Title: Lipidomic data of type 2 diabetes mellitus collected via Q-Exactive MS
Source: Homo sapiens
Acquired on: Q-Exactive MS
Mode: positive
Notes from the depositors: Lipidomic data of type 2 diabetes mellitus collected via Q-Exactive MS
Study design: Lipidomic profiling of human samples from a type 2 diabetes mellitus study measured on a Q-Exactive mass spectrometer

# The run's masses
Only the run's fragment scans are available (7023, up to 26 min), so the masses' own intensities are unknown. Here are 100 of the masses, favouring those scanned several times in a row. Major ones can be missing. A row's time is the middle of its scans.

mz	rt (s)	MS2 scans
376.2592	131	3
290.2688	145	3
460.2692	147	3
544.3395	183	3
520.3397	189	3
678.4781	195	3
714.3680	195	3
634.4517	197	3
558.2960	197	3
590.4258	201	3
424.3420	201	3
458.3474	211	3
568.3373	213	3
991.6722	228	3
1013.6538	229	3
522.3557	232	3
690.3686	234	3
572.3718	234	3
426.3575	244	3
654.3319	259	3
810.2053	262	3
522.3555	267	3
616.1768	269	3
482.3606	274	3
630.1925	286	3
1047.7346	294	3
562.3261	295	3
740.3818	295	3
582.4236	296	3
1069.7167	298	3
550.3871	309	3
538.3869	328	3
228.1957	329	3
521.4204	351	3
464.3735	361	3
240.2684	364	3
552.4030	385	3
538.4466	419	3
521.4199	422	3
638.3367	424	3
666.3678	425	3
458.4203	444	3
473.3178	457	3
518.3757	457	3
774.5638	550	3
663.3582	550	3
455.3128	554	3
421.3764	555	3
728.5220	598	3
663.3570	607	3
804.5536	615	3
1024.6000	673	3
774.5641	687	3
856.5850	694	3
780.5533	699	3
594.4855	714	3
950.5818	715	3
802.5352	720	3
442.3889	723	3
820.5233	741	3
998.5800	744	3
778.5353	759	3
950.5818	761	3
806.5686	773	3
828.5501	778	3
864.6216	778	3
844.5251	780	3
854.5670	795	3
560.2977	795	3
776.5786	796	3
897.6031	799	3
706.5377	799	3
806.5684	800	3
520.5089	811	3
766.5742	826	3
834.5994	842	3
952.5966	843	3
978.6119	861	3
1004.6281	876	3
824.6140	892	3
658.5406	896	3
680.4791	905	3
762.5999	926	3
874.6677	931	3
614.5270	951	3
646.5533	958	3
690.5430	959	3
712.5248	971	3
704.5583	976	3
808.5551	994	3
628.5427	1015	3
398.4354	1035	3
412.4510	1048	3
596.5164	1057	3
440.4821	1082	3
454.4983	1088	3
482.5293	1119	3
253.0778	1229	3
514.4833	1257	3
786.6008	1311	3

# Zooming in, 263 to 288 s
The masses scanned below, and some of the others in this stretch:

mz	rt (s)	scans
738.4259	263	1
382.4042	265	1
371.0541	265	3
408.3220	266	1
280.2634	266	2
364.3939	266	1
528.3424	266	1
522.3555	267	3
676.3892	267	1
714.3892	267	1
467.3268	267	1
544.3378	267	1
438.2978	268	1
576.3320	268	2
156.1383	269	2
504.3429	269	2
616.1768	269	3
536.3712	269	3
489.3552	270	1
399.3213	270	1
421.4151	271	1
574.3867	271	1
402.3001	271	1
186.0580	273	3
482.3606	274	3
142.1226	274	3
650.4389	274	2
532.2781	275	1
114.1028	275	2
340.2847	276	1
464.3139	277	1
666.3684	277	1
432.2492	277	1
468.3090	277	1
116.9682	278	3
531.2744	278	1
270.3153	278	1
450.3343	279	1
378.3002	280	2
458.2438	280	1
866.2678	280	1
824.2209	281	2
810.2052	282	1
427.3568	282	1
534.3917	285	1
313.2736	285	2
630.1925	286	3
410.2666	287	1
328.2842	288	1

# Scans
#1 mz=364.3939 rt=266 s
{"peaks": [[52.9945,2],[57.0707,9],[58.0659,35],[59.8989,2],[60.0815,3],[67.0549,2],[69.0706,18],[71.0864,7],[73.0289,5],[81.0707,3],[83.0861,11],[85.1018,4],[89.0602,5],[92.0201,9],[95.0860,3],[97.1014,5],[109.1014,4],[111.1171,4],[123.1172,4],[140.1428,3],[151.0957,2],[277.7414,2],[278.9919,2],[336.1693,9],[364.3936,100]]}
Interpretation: Ion formula C25H50N+; adduct and structure open. Another ion of the same compound would help confirm this.

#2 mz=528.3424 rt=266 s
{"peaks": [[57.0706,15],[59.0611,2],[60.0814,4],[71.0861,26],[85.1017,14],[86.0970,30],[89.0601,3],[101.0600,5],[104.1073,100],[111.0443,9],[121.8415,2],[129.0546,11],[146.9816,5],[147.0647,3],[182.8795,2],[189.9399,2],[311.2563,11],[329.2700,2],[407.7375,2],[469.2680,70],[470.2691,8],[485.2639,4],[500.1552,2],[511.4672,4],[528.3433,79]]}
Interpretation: Probably LPC O-18:2, C26H52NO6P, as [M+Na]+.

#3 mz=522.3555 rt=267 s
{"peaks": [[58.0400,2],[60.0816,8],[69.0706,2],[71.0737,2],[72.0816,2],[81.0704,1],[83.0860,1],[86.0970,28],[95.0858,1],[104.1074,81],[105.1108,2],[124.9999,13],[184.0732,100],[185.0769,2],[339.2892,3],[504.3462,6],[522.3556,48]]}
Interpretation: Lipid: LPC 18:1 (C26H52NO7P, [M+H]+).

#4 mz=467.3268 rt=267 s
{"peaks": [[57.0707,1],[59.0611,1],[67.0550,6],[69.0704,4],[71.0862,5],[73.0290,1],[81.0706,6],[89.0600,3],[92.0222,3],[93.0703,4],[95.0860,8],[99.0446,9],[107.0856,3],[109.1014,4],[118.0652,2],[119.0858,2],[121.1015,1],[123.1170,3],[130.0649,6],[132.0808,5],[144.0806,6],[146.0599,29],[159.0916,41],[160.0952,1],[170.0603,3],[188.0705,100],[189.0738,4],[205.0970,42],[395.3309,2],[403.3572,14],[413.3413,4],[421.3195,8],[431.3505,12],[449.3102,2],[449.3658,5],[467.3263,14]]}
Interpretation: Ion C29H43N2O3+, likely [M+H]+ of C29H42N2O3; structure open. Class: Carboxylic acids and derivatives.

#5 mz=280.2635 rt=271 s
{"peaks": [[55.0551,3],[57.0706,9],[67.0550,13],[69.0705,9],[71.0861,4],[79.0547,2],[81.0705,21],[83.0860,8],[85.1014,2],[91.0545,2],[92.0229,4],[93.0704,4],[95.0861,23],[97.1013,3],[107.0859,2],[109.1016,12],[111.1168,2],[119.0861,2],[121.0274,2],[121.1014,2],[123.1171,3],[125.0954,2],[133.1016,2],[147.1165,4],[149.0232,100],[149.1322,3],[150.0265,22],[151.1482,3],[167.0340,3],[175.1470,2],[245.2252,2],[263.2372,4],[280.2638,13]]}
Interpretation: Ion formula C18H34NO+; adduct and structure open. Some main peaks are unassigned, so the spectrum may be mixed.

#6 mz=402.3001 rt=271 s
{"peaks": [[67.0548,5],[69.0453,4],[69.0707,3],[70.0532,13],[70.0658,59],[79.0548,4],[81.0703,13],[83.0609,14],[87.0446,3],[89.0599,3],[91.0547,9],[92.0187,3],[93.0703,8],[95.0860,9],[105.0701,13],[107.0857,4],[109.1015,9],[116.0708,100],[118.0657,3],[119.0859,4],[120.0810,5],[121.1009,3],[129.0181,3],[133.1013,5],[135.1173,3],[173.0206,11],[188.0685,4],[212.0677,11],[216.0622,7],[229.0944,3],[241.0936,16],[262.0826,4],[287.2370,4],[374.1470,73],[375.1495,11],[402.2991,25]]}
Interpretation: Tentative composition C25H40NO3+.

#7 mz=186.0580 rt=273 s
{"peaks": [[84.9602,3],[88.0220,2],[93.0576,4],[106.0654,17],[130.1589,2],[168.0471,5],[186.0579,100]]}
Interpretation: Precursor loses H2O to 168.0471. Tentative composition C8H12NO2S+.

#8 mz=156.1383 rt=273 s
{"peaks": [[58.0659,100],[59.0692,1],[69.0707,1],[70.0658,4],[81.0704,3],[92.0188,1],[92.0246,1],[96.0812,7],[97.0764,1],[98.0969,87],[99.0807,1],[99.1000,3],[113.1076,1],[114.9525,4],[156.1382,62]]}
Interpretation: Tentatively Triacetonamine, CC1(C)CC(=O)CC(C)(C)N1 (C9H17NO, [M+H]+).
Ranked candidates for C9H17NO [M+H]+: Triacetonamine, CC1(C)CC(=O)CC(C)(C)N1, p=0.66; other, p=0.34

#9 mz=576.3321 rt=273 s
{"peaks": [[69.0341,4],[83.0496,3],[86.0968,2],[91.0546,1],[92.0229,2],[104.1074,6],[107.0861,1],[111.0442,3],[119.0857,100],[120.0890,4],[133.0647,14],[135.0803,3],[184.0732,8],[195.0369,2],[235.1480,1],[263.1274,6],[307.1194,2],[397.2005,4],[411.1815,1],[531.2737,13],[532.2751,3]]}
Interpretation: By mass alone: 133.0647 C9H9O+, 119.0857 C9H11+, 104.1074 C5H14NO+. No formula scored well. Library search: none.

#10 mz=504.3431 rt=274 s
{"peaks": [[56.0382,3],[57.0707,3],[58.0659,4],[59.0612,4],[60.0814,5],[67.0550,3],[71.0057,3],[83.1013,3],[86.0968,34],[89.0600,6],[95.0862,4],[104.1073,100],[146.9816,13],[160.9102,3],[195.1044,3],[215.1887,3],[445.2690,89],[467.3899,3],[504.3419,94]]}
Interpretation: Comes out with scan 3, and together they fit one molecule, C26H52NO7P, as [M+H]+ there and [M+H-H2O]+ here. Without that clue: Tentatively the lipid LPC O-16:0 (C24H52NO6P, [M+Na]+).

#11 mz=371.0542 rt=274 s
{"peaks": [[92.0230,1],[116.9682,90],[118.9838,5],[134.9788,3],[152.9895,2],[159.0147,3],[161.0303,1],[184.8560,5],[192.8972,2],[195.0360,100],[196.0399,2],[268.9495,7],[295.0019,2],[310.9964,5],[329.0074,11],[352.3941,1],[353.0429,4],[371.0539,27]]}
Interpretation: Likely metal adduct ion.

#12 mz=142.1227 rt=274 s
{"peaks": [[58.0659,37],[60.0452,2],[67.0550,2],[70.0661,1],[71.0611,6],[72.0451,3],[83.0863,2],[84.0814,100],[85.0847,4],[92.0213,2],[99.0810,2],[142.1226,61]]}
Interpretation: Ion C8H16NO+, likely [M+H]+ of C8H15NO; structure open.

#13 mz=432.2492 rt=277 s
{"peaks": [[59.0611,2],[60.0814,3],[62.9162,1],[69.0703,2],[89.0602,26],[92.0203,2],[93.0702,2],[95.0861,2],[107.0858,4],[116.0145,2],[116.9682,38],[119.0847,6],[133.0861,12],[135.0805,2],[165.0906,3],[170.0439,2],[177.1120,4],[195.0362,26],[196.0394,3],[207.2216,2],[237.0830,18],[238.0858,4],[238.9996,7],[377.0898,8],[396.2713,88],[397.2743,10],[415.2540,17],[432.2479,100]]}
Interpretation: By mass alone: 133.0861 C6H13O3+, 89.0602 C4H9O2+. No formula scored well. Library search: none.

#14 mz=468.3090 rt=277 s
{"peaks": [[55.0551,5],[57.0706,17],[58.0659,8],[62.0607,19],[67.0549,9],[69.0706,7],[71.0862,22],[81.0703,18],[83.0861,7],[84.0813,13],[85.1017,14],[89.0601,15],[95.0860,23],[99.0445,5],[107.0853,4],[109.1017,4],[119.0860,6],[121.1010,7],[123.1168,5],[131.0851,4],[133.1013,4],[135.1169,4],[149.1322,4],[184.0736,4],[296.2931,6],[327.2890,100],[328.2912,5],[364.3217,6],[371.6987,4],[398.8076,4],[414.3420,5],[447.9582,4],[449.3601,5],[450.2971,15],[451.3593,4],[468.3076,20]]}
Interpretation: Lipid: LPE 17:0 (C22H46NO7P, [M+H]+).

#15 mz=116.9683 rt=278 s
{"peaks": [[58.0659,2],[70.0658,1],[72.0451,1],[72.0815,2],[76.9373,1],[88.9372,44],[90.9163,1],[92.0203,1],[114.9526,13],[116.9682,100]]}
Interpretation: Likely inorganic or metal-containing ion.

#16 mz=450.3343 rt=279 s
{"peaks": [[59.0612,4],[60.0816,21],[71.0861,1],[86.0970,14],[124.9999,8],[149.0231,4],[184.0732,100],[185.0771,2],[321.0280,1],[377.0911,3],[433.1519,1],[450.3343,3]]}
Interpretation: Tentative composition C23H49NO5P+.
Ranked candidates for C23H49NO5P [M+H]+: CCCCCCCCCCCCCCCCCC(=O)OP(=O)(O)OCC[N+](C)(C)C, p=0.35; other, p=0.65

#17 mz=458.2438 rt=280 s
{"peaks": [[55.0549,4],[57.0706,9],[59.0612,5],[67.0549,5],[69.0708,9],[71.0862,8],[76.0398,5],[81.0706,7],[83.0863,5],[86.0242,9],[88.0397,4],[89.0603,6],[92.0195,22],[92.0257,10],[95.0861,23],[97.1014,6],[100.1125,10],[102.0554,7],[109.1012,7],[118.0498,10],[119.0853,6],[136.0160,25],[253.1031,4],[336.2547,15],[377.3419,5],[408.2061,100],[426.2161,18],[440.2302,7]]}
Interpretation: By mass alone: 118.0498 C4H8NO3+, 100.1125 C6H14N+, 95.0861 C7H11+, 86.0242 C3H4NO2+, 71.0862 C5H11+. No formula scored well. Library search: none.

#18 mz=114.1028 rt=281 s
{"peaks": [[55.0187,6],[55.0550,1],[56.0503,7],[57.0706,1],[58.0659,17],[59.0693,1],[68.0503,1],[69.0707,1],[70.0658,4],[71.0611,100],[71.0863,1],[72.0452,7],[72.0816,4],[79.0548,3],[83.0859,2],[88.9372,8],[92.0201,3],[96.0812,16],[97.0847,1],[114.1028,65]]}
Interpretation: Ion C5H12N3+, likely [M+H]+ of C5H11N3; structure open.

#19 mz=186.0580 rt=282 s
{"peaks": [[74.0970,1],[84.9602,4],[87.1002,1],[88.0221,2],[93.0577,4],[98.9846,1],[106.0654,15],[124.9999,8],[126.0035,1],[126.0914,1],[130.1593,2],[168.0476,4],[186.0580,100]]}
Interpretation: Precursor loses H2O to 168.0476. Tentative composition C8H12NO2S+.

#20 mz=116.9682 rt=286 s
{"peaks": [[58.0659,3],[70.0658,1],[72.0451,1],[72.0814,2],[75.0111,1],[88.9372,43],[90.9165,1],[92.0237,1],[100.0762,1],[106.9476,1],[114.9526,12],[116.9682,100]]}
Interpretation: Likely inorganic or metal-containing ion.

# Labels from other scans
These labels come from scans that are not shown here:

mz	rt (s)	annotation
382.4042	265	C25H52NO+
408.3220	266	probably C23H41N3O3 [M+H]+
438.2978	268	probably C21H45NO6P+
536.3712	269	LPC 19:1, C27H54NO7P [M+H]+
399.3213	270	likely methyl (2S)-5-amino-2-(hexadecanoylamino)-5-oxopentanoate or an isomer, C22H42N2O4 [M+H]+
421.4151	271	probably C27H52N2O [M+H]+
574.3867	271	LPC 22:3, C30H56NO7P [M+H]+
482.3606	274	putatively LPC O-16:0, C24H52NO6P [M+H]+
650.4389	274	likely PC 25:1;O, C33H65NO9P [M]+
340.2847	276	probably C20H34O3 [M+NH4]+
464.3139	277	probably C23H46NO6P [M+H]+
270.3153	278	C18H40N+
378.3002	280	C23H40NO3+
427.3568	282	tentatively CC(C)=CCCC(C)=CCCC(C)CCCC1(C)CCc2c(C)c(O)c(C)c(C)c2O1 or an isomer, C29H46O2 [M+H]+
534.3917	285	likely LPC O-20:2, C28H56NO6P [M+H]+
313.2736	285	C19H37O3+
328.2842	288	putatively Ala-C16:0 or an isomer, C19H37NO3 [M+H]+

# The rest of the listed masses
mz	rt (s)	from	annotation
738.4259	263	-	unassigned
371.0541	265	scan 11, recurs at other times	probably a metal adduct ion (perhaps background, or a peak's tail)
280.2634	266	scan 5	probably C18H34NO+ (the spectrum may be mixed)
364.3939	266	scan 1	probably C25H50N+
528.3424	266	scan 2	likely LPC O-18:2, C26H52NO6P [M+Na]+
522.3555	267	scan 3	LPC 18:1, C26H52NO7P [M+H]+
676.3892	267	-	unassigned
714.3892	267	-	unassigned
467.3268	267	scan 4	probably C29H42N2O3 [M+H]+
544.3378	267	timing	probably [M+Na]+ of the molecule that gives 522.3555 (LPC 18:1)
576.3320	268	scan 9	unassigned
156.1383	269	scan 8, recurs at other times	tentatively Triacetonamine, C9H17NO [M+H]+, usually a lab contaminant (perhaps background, or a peak's tail)
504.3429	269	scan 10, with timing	tentatively LPC O-16:0, C24H52NO6P [M+Na]+, though it may just be [M+H-H2O]+ of the molecule that gives 522.3555 (LPC 18:1)
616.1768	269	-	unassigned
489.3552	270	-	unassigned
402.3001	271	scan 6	tentatively C25H40NO3+
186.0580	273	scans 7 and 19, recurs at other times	tentatively C8H12NO2S+ (perhaps background, or a peak's tail)
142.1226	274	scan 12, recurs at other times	probably C8H15NO [M+H]+ (perhaps background, or a peak's tail)
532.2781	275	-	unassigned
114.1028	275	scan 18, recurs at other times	probably C5H11N3 [M+H]+ (perhaps background, or a peak's tail)
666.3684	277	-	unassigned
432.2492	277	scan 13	unassigned
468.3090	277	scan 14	LPE 17:0, C22H46NO7P [M+H]+
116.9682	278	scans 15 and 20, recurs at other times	probably an inorganic or metal-containing ion (perhaps background, or a peak's tail)
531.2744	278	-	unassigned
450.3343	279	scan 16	tentatively C23H49NO5P+
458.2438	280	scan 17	unassigned
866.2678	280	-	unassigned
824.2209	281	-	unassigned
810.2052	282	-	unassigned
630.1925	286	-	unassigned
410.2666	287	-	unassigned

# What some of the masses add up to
- At 267 s, 2 masses probably come from one molecule, LPC 18:1 (C26H52NO7P): 522.3555 [M+H]+ and 544.3378 [M+Na]+.